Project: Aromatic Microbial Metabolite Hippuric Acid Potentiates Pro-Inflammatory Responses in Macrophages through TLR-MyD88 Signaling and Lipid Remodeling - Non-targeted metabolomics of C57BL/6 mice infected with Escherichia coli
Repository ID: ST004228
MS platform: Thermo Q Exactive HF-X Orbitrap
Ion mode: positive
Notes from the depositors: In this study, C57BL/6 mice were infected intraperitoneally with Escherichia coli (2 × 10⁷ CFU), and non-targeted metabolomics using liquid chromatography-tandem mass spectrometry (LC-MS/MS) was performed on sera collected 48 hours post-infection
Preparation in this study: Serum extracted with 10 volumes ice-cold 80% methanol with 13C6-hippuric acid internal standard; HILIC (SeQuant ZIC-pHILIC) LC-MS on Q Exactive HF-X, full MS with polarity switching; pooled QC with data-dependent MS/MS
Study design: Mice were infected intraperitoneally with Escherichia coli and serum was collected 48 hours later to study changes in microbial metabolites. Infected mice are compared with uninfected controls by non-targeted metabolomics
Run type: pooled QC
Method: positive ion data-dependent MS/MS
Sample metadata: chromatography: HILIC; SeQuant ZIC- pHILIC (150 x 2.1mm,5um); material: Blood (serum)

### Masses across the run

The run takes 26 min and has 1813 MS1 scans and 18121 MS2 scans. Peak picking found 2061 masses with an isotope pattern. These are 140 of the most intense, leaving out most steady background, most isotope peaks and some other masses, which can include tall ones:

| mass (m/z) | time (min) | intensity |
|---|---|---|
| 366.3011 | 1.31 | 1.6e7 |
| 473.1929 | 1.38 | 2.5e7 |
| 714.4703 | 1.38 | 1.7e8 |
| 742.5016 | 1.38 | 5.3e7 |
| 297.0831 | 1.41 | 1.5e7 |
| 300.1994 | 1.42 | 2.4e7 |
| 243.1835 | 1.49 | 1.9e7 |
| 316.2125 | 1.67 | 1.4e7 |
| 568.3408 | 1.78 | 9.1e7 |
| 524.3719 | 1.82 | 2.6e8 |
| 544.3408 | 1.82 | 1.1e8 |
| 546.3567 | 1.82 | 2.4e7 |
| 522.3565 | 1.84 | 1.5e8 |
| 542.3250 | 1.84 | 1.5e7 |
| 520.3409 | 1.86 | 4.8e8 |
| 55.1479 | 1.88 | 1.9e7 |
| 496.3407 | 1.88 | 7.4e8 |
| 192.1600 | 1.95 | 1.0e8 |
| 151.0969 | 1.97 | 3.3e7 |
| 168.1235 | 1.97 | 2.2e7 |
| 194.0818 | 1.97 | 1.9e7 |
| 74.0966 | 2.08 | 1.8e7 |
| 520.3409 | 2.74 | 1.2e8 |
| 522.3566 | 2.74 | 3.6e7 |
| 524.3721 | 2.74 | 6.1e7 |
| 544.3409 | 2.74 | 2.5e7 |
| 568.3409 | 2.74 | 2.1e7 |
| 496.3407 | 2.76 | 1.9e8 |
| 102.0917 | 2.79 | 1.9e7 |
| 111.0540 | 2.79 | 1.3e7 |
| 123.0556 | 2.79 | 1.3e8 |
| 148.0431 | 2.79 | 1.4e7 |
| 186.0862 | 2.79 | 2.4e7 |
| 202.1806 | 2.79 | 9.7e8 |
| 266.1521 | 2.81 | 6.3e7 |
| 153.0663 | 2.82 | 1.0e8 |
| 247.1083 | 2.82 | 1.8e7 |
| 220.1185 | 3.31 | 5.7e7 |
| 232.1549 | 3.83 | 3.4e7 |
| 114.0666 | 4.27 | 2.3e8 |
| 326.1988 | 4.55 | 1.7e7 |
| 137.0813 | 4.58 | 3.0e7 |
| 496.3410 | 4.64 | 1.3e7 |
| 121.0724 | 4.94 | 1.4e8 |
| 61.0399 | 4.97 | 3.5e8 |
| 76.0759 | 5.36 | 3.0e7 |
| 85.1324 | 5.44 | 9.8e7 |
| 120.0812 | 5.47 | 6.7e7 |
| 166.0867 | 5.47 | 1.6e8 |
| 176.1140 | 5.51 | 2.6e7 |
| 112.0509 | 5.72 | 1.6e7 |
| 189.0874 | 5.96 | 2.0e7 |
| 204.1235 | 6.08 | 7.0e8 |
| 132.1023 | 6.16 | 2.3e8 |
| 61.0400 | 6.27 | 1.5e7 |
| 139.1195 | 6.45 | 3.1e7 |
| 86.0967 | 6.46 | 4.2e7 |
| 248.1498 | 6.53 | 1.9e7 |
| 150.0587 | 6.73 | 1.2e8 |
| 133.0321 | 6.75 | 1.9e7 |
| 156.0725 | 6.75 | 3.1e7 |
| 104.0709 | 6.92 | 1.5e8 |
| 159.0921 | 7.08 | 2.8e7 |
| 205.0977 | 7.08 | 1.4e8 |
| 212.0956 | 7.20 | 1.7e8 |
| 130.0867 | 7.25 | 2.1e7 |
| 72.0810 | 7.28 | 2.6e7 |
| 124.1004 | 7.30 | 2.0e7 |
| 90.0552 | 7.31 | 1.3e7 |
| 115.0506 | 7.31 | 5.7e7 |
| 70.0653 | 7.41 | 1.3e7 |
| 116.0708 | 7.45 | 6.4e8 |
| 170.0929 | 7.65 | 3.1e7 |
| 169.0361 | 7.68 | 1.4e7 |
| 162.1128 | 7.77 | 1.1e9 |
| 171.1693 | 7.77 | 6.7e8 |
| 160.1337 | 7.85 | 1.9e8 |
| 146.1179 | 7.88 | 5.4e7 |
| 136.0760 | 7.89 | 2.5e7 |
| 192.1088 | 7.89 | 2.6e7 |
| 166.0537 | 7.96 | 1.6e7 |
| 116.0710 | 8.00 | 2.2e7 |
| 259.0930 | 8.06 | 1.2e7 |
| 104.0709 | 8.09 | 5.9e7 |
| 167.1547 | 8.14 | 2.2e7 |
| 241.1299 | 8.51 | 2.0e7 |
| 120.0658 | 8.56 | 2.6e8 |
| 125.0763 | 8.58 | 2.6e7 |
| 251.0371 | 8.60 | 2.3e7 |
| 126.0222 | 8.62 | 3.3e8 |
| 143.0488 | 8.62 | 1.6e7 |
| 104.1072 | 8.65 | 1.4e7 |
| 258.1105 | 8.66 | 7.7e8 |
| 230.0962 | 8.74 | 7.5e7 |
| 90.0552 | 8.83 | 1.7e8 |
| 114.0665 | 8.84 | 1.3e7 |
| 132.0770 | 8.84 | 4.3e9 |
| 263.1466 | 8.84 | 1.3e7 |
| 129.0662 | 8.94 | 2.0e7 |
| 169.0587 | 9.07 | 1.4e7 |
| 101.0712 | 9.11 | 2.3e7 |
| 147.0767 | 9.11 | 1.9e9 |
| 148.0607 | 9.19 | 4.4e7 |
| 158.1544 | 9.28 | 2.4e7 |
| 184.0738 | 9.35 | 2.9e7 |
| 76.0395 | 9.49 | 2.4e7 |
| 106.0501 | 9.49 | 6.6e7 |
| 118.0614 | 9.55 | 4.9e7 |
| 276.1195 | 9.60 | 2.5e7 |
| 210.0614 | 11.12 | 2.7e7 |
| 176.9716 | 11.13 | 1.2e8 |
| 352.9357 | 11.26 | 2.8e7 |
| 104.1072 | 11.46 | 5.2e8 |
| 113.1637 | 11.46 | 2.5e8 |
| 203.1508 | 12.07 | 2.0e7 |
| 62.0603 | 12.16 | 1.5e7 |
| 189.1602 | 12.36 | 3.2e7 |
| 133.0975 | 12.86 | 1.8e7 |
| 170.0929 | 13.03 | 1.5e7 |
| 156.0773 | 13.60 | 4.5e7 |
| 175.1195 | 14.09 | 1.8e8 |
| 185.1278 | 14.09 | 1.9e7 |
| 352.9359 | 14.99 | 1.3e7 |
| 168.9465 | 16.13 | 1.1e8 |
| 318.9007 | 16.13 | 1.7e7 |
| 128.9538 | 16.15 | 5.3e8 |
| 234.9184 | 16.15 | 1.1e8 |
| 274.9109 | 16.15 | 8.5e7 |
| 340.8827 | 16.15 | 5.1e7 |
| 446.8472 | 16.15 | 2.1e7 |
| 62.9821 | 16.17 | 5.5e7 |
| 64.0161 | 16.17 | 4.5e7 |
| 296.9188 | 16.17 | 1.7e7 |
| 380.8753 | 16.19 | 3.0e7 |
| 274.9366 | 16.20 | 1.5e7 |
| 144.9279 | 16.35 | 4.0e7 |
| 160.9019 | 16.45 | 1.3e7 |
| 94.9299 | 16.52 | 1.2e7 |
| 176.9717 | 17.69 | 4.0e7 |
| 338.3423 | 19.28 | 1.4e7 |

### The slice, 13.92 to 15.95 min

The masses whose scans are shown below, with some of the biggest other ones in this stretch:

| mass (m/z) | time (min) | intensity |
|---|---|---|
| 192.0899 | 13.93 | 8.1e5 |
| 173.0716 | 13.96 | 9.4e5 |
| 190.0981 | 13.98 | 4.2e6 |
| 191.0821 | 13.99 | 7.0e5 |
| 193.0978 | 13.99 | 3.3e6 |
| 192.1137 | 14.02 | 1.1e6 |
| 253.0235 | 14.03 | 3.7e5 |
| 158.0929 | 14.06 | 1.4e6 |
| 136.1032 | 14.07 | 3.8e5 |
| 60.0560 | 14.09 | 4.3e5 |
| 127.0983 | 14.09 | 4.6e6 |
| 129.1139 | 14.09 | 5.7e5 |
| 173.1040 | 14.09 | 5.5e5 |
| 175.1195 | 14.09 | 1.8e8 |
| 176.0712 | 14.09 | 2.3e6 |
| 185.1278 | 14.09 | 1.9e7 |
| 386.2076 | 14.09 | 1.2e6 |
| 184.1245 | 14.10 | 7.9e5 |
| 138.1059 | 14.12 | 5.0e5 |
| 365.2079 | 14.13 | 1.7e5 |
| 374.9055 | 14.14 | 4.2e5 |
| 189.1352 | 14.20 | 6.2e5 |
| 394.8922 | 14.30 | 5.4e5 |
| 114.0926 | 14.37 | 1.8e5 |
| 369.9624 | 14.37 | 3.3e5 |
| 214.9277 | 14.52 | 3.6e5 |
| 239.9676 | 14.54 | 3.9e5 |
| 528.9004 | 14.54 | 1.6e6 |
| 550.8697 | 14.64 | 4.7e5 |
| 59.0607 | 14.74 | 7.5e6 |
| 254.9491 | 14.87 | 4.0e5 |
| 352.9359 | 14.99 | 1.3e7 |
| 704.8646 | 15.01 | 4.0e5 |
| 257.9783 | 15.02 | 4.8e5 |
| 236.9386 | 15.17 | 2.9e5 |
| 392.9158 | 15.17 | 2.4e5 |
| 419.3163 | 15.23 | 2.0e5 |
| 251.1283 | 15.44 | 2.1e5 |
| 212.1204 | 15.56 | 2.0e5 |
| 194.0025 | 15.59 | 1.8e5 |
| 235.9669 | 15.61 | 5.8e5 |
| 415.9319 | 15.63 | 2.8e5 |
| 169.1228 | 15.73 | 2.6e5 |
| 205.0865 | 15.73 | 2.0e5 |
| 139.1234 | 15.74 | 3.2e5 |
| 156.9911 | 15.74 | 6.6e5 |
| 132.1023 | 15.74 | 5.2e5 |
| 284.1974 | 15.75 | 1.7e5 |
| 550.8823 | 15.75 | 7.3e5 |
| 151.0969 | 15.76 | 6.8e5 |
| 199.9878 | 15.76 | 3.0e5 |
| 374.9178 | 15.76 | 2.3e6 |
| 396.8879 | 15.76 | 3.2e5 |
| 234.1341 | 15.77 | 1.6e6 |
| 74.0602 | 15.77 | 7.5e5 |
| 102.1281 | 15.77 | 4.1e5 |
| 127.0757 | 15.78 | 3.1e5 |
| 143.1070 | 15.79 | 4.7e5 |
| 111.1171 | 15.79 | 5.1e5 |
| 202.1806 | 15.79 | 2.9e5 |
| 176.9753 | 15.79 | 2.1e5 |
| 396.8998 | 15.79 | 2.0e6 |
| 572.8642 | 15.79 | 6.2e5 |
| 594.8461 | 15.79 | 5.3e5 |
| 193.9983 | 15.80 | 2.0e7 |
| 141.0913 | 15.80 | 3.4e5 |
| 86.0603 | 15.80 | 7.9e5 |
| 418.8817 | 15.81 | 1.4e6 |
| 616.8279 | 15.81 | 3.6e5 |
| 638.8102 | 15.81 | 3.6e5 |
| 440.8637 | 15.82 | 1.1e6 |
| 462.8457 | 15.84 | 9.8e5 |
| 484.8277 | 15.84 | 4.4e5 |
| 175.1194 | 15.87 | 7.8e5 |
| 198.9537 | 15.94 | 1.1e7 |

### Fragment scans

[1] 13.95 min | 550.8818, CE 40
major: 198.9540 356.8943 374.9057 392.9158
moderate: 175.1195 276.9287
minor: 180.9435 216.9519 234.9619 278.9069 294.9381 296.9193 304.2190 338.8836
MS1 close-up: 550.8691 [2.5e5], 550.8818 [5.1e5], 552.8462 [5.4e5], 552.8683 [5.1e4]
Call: Reads as inorganic or metal-containing ion. (p = 0.80)

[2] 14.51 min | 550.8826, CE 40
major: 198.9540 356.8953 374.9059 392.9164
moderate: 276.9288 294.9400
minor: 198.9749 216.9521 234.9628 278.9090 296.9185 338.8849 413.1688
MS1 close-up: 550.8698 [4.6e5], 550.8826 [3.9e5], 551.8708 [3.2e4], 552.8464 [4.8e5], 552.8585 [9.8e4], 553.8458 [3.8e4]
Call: Reads as inorganic or metal-containing ion. (p = 0.80) The spectrum may be mixed.

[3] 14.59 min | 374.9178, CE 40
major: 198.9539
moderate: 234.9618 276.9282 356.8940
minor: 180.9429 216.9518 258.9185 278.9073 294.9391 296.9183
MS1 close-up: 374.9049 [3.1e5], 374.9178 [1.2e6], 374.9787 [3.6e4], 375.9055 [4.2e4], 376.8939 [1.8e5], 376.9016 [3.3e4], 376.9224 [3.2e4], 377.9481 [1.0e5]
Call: Reads as inorganic or metal-containing ion. (p = 0.80)

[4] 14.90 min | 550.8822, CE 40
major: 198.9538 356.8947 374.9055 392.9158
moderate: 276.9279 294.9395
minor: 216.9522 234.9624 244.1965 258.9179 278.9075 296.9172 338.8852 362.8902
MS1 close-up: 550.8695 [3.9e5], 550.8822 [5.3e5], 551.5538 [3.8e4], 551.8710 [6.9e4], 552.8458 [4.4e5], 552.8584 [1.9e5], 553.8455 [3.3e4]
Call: Reads as inorganic or metal-containing ion. (p = 0.80)

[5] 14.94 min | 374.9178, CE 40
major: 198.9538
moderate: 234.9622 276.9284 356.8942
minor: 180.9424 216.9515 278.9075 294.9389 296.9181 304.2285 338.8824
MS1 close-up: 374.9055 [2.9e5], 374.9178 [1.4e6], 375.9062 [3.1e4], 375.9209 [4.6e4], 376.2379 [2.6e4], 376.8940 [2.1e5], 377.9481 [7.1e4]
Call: Reads as inorganic or metal-containing ion. (p = 0.80)

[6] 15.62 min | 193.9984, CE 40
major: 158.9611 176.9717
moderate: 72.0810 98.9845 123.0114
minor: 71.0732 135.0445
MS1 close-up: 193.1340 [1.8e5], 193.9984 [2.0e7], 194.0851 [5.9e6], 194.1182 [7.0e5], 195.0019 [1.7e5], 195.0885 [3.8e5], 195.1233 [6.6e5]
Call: Likely Medronic acid, O=P(O)(O)CP(=O)(O)O (CH6O6P2, [M+NH4]+). (p = 0.80). Class: Organic phosphonic acids and derivatives.
Fragment ions: m/z 158.9611 CH5O5P2+; m/z 176.9717 CH7O6P2+
Candidates for CH6O6P2 [M+NH4]+, with the chance of each: Medronic acid, O=P(O)(O)CP(=O)(O)O (0.80); not listed (0.20)

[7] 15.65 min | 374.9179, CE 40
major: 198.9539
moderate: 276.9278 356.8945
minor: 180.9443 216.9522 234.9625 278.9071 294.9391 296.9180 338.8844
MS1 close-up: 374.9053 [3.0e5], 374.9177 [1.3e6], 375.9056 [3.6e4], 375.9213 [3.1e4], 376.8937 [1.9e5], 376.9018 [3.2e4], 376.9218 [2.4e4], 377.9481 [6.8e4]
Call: Reads as inorganic or metal-containing ion. (p = 0.80)

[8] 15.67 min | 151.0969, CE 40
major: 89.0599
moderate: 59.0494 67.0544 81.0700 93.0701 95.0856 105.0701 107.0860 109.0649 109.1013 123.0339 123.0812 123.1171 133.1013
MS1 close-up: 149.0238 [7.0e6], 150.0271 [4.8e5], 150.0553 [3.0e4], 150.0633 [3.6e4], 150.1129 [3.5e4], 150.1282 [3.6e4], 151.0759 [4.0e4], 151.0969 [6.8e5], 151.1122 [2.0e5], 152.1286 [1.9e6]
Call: C6H15O4+; most likely C6H14O4 as [M+H]+. No structure assigned.

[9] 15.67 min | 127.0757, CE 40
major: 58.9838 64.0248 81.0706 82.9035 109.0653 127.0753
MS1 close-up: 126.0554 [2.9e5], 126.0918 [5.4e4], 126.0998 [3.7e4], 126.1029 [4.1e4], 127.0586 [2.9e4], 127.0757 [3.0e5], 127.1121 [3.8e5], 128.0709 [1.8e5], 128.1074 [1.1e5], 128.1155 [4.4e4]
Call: C7H11O2+; most likely C7H10O2 as [M+H]+. No structure assigned. (p = 0.78) The spectrum may be mixed.
Fragment ions: m/z 81.0706 C6H9+; m/z 109.0653 C7H9O+; m/z 127.0753 C7H11O2+ (precursor)
Candidates for C7H10O2 [M+H]+, with the chance of each: 1-Cyclohexene-1-carboxylic acid, O=C(O)C1=CCCCC1 (0.31); 5,5-dimethyl-3-methylenedihydrofuran-2-one, C=C1CC(C)(C)OC1=O (0.04); not listed (0.65)

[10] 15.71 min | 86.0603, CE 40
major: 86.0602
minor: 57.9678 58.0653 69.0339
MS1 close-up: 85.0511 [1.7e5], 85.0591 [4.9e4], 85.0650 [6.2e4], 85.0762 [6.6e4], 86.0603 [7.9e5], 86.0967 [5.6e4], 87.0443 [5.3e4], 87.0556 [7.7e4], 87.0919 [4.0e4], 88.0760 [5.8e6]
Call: C4H8NO+; most likely C4H7NO as [M+H]+. No structure assigned. (p = 0.71).
Fragment ions: m/z 58.0653 C3H8N+; m/z 69.0339 C4H5O+; m/z 86.0602 C4H8NO+ (precursor)
Candidates for C4H7NO [M+H]+, with the chance of each: Methacrylamide, C=C(C)C(N)=O (0.30); crotonoamide, CC=CC(N)=O (0.06); 3-methyl-2H-oxet-2-amine, CC1=COC1N (0.05); not listed (0.59)

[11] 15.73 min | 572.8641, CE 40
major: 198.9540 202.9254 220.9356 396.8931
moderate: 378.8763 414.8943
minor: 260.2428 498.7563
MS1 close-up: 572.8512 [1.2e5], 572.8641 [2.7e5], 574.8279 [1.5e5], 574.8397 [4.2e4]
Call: Reads as inorganic or metal-containing ion. (p = 0.80)

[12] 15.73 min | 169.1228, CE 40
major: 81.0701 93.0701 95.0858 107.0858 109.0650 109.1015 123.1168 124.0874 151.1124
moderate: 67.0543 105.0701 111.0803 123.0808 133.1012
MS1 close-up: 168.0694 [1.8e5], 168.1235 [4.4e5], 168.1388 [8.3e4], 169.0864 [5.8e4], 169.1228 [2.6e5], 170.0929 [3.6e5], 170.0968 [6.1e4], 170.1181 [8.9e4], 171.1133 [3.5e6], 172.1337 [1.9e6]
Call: C10H17O2+; most likely C10H16O2 as [M+H]+. No structure assigned. (p = 0.93).
Fragment ions: m/z 67.0543 C5H7+; m/z 81.0701 C6H9+; m/z 93.0701 C7H9+; m/z 95.0858 C7H11+; m/z 105.0701 C8H9+; m/z 107.0858 C8H11+; m/z 109.0650 C7H9O+; m/z 109.1015 C8H13+; m/z 111.0803 C7H11O+; m/z 123.0808 C8H11O+; m/z 123.1168 C9H15+; m/z 133.1012 C10H13+; m/z 151.1124 C10H15O+

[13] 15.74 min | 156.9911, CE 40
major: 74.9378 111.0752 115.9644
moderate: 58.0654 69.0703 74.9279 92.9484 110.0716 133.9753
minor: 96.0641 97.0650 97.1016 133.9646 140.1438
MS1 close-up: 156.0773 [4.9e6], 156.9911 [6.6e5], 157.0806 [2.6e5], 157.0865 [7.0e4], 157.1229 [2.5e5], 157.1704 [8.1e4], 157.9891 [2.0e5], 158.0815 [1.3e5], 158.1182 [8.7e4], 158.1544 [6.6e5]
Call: Reads as inorganic or metal-containing ion. This scan alone may not settle the call. (p = 0.78) The spectrum may be mixed.

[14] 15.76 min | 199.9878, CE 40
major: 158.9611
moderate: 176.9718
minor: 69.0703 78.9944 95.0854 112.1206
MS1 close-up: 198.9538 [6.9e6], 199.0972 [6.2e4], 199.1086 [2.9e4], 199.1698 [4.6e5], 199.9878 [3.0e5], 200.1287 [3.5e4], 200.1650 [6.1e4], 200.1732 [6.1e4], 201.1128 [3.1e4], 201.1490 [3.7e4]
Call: Best ion formula, uncertain: C3H8NO5P2+. (p = 0.51).
Fragment ions: m/z 158.9611 CH5O5P2+

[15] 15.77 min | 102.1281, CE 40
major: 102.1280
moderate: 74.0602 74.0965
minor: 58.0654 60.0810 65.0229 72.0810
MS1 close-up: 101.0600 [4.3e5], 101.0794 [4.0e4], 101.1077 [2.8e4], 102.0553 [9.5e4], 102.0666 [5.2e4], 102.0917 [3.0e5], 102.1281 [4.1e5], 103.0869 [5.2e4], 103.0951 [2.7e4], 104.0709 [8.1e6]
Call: C6H16N+; most likely C6H15N as [M+H]+. No structure assigned. (p = 0.87) Class: Organonitrogen compounds. The spectrum may be mixed.
Fragment ions: m/z 58.0654 C3H8N+; m/z 60.0810 C3H10N+; m/z 72.0810 C4H10N+; m/z 74.0965 C4H12N+; m/z 102.1280 C6H16N+ (precursor)
Candidates for C6H15N [M+H]+, with the chance of each: Triethylamine, CCN(CC)CC (0.43); not listed (0.57)

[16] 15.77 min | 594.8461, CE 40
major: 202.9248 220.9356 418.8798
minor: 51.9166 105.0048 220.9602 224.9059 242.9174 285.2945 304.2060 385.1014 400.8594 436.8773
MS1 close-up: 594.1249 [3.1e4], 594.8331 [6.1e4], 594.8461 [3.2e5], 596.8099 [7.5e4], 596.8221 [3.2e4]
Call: Reads as inorganic or metal-containing ion. (p = 0.80)

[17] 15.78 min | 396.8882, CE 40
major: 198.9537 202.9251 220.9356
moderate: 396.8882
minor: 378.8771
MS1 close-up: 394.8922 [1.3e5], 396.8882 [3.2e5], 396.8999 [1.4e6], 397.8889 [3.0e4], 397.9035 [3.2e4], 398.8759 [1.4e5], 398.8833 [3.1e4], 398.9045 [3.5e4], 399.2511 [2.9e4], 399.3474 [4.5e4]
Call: Reads as inorganic or metal-containing ion. (p = 0.80) The spectrum may be mixed.

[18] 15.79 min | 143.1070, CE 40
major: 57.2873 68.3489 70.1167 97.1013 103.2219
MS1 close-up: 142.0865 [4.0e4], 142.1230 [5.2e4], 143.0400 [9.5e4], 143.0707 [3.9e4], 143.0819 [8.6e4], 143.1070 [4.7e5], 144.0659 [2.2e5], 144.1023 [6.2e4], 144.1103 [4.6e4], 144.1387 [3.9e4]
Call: The ion is C8H15O2+. This scan alone may not settle the call.

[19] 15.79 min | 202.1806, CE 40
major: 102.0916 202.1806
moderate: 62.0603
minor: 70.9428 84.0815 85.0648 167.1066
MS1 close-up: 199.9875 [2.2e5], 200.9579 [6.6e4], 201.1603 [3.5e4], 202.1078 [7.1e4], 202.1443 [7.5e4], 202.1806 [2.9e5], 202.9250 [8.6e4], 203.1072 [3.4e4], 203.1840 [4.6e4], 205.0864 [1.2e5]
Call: Tentatively 4-Hydroxy-1-(2-hydroxyethyl)-2,2,6,6-tetramethylpiperidine, CC1(C)CC(O)CC(C)(C)N1CCO or a related isomer (C11H23NO2, [M+H]+). (p = 0.52). Class: Piperidines.
Fragment ions: m/z 62.0603 C2H8NO+; m/z 84.0815 C5H10N+; m/z 85.0648 C5H9O+; m/z 102.0916 C5H12NO+; m/z 202.1806 C11H24NO2+ (precursor)
Candidates for C11H23NO2 [M+H]+, with the chance of each: 4-Hydroxy-1-(2-hydroxyethyl)-2,2,6,6-tetramethylpiperidine, CC1(C)CC(O)CC(C)(C)N1CCO (0.39); 1-(2-hydroxyethyl)-2,2,5,6-tetramethylpiperidin-4-ol, CC1C(O)CC(C)(C)N(CCO)C1C (0.04); 1-(2-hydroxyethyl)-2,2,5,5-tetramethylpiperidin-4-ol, CC1(C)CN(CCO)C(C)(C)CC1O (0.04); not listed (0.53)

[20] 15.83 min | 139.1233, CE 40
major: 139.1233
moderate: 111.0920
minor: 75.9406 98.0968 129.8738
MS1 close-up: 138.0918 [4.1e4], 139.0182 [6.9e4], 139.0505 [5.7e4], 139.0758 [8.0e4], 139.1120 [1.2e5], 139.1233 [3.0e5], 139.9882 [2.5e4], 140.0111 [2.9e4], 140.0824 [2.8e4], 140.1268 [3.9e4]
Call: The ion is C8H15N2+. (p = 0.98).
Fragment ions: m/z 98.0968 C6H12N+; m/z 111.0920 C6H11N2+; m/z 139.1233 C8H15N2+ (precursor)

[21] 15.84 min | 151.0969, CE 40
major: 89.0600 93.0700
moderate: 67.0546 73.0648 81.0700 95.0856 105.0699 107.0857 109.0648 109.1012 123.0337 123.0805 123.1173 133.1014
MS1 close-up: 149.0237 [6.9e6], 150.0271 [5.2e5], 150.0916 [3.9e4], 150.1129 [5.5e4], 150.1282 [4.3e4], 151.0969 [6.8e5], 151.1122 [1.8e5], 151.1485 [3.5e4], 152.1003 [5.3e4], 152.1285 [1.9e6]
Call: C6H15O4+; most likely C6H14O4 as [M+H]+. No structure assigned.

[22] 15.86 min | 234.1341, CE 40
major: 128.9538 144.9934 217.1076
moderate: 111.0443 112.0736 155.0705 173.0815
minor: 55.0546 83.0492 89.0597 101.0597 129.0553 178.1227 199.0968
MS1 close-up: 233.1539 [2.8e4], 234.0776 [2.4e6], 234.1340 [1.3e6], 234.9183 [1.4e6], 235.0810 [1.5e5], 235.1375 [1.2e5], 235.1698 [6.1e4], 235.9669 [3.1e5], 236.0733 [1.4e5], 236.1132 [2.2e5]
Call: The ion is C10H20NO5+. The spectrum may be mixed.

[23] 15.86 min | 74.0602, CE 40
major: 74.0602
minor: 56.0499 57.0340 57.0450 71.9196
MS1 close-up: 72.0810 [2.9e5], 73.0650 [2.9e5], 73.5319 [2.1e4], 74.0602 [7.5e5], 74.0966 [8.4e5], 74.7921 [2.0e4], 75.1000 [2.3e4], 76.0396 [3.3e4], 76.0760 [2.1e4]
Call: C3H8NO+; most likely C3H7NO as [M+H]+. No structure assigned. The spectrum may be mixed.

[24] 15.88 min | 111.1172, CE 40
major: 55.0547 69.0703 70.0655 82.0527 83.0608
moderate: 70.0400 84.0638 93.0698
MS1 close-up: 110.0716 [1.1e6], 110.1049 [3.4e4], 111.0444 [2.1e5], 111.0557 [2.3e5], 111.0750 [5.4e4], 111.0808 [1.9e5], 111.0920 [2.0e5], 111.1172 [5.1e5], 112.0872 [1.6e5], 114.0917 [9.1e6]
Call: Mass differences fit C3H6 to 69.0703, C4H8 to 55.0547. Small ions: 69.0703 C5H9+, 55.0547 C4H7+. The spectrum may be mixed.

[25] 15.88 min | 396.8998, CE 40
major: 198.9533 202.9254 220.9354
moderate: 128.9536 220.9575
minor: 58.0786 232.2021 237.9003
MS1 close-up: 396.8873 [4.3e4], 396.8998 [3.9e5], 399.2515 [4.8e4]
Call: Reads as inorganic or metal-containing ion. (p = 0.80)

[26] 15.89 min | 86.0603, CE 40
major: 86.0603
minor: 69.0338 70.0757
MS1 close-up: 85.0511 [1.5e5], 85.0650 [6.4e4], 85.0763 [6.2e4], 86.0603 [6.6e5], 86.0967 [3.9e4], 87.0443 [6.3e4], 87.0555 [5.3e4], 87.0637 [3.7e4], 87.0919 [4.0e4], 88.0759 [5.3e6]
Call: The ion is C4H8NO+. This scan alone may not settle the call. (p = 0.98).
Fragment ions: m/z 69.0338 C4H5O+; m/z 86.0603 C4H8NO+ (precursor)

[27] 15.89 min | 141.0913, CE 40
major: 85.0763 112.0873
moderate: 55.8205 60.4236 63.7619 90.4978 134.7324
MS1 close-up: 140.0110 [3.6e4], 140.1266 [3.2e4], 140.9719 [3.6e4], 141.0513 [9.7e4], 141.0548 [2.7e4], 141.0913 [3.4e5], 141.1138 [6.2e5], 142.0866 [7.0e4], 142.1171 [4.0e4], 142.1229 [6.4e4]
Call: C8H13O2+; most likely C8H12O2 as [M+H]+. No structure assigned. Much of the strong signal is not assigned to this ion. The spectrum may be mixed.

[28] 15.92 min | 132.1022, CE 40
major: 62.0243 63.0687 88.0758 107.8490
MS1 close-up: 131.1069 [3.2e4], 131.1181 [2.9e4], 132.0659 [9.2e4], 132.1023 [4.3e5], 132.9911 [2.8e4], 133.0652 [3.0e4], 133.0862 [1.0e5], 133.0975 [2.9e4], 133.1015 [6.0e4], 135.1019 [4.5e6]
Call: The ion is C6H14NO2+. (p = 0.99).
Fragment ions: m/z 62.0243 CH4NO2+; m/z 88.0758 C4H10NO+

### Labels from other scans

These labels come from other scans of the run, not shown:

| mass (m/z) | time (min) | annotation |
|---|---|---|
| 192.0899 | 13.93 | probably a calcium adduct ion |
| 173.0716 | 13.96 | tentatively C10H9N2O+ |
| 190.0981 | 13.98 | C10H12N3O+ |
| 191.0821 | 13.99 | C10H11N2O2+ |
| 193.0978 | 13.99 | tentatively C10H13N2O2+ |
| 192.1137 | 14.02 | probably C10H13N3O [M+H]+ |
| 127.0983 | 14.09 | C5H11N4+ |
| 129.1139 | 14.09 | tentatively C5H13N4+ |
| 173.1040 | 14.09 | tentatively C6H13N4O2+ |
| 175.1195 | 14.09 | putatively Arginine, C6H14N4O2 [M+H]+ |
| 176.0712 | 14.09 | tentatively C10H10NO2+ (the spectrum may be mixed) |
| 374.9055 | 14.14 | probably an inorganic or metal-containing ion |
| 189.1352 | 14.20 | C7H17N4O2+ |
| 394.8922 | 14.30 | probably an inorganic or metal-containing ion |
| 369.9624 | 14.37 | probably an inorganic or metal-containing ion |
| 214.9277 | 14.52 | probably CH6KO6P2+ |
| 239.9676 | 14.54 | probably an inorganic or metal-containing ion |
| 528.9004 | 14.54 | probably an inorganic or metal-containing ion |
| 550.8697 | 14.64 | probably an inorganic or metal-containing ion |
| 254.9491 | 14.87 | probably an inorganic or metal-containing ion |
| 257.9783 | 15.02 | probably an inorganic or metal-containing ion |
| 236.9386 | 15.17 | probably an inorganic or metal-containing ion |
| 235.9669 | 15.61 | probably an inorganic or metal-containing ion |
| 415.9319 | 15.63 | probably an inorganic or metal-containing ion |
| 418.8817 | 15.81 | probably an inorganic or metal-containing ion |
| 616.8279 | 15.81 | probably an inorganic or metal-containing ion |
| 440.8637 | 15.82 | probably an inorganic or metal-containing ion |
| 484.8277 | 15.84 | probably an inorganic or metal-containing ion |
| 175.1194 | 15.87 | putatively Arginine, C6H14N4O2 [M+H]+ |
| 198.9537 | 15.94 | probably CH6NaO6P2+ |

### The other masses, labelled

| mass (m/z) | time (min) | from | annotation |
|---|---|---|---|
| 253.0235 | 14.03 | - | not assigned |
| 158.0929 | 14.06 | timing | probably [M+H-NH3]+ of the molecule that gives 175.1195 (putatively Arginine) |
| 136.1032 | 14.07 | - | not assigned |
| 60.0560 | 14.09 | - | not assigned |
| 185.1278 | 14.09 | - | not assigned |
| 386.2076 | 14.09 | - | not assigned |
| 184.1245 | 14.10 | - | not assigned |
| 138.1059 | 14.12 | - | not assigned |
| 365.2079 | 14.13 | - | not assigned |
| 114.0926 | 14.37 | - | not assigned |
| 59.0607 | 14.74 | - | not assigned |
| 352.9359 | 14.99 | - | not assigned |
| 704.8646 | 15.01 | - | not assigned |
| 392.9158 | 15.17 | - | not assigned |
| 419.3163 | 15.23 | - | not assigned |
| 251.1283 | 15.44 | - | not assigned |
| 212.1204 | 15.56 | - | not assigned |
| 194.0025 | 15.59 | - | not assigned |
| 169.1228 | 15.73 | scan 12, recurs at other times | probably C10H16O2 [M+H]+ (perhaps background, or a peak's tail) |
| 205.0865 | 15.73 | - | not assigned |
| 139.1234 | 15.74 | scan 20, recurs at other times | C8H15N2+ (perhaps background, or a peak's tail) |
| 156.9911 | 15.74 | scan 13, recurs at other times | probably an inorganic or metal-containing ion (perhaps background, or a peak's tail) |
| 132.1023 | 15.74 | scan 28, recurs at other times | C6H14NO2+ (perhaps background, or a peak's tail) |
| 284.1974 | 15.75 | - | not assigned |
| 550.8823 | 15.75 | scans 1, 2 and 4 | probably an inorganic or metal-containing ion |
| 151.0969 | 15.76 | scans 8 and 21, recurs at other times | probably C6H14O4 [M+H]+ (perhaps background, or a peak's tail) |
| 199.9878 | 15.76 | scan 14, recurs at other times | tentatively C3H8NO5P2+ (perhaps background, or a peak's tail) |
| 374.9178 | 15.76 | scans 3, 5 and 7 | probably an inorganic or metal-containing ion |
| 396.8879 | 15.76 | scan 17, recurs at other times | probably an inorganic or metal-containing ion (perhaps background, or a peak's tail) |
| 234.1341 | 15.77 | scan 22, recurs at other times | probably C10H20NO5+ (the spectrum may be mixed) (perhaps background, or a peak's tail) |
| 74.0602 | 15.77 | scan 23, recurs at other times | probably C3H7NO [M+H]+ (the spectrum may be mixed) (perhaps background, or a peak's tail) |
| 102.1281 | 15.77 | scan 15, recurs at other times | probably C6H15N [M+H]+ (the spectrum may be mixed) (perhaps background, or a peak's tail) |
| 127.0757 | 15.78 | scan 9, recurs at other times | probably C7H10O2 [M+H]+ (the spectrum may be mixed) (perhaps background, or a peak's tail) |
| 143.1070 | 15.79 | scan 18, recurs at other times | probably C8H15O2+ (perhaps background, or a peak's tail) |
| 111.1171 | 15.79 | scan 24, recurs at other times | not assigned (perhaps background, or a peak's tail) |
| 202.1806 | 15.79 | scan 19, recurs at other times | tentatively 4-Hydroxy-1-(2-hydroxyethyl)-2,2,6,6-tetramethylpiperidine or an isomer, C11H23NO2 [M+H]+, usually a lab contaminant (perhaps background, or a peak's tail) |
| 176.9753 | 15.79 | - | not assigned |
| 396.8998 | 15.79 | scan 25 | probably an inorganic or metal-containing ion |
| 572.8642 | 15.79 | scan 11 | probably an inorganic or metal-containing ion |
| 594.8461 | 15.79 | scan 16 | probably an inorganic or metal-containing ion |
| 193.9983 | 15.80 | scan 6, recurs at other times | likely Medronic acid, CH6O6P2 [M+NH4]+ (perhaps background, or a peak's tail) |
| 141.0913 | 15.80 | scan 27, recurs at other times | probably C8H12O2 [M+H]+ (the spectrum may be mixed) (perhaps background, or a peak's tail) |
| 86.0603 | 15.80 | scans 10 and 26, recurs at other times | probably C4H7NO [M+H]+ (perhaps background, or a peak's tail) |
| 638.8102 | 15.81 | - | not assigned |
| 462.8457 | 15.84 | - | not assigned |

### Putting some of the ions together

- At 14.09 min, 2 masses probably come from one molecule, putatively Arginine (C6H14N4O2): 175.1195 [M+H]+ and 158.0929 [M+H-NH3]+.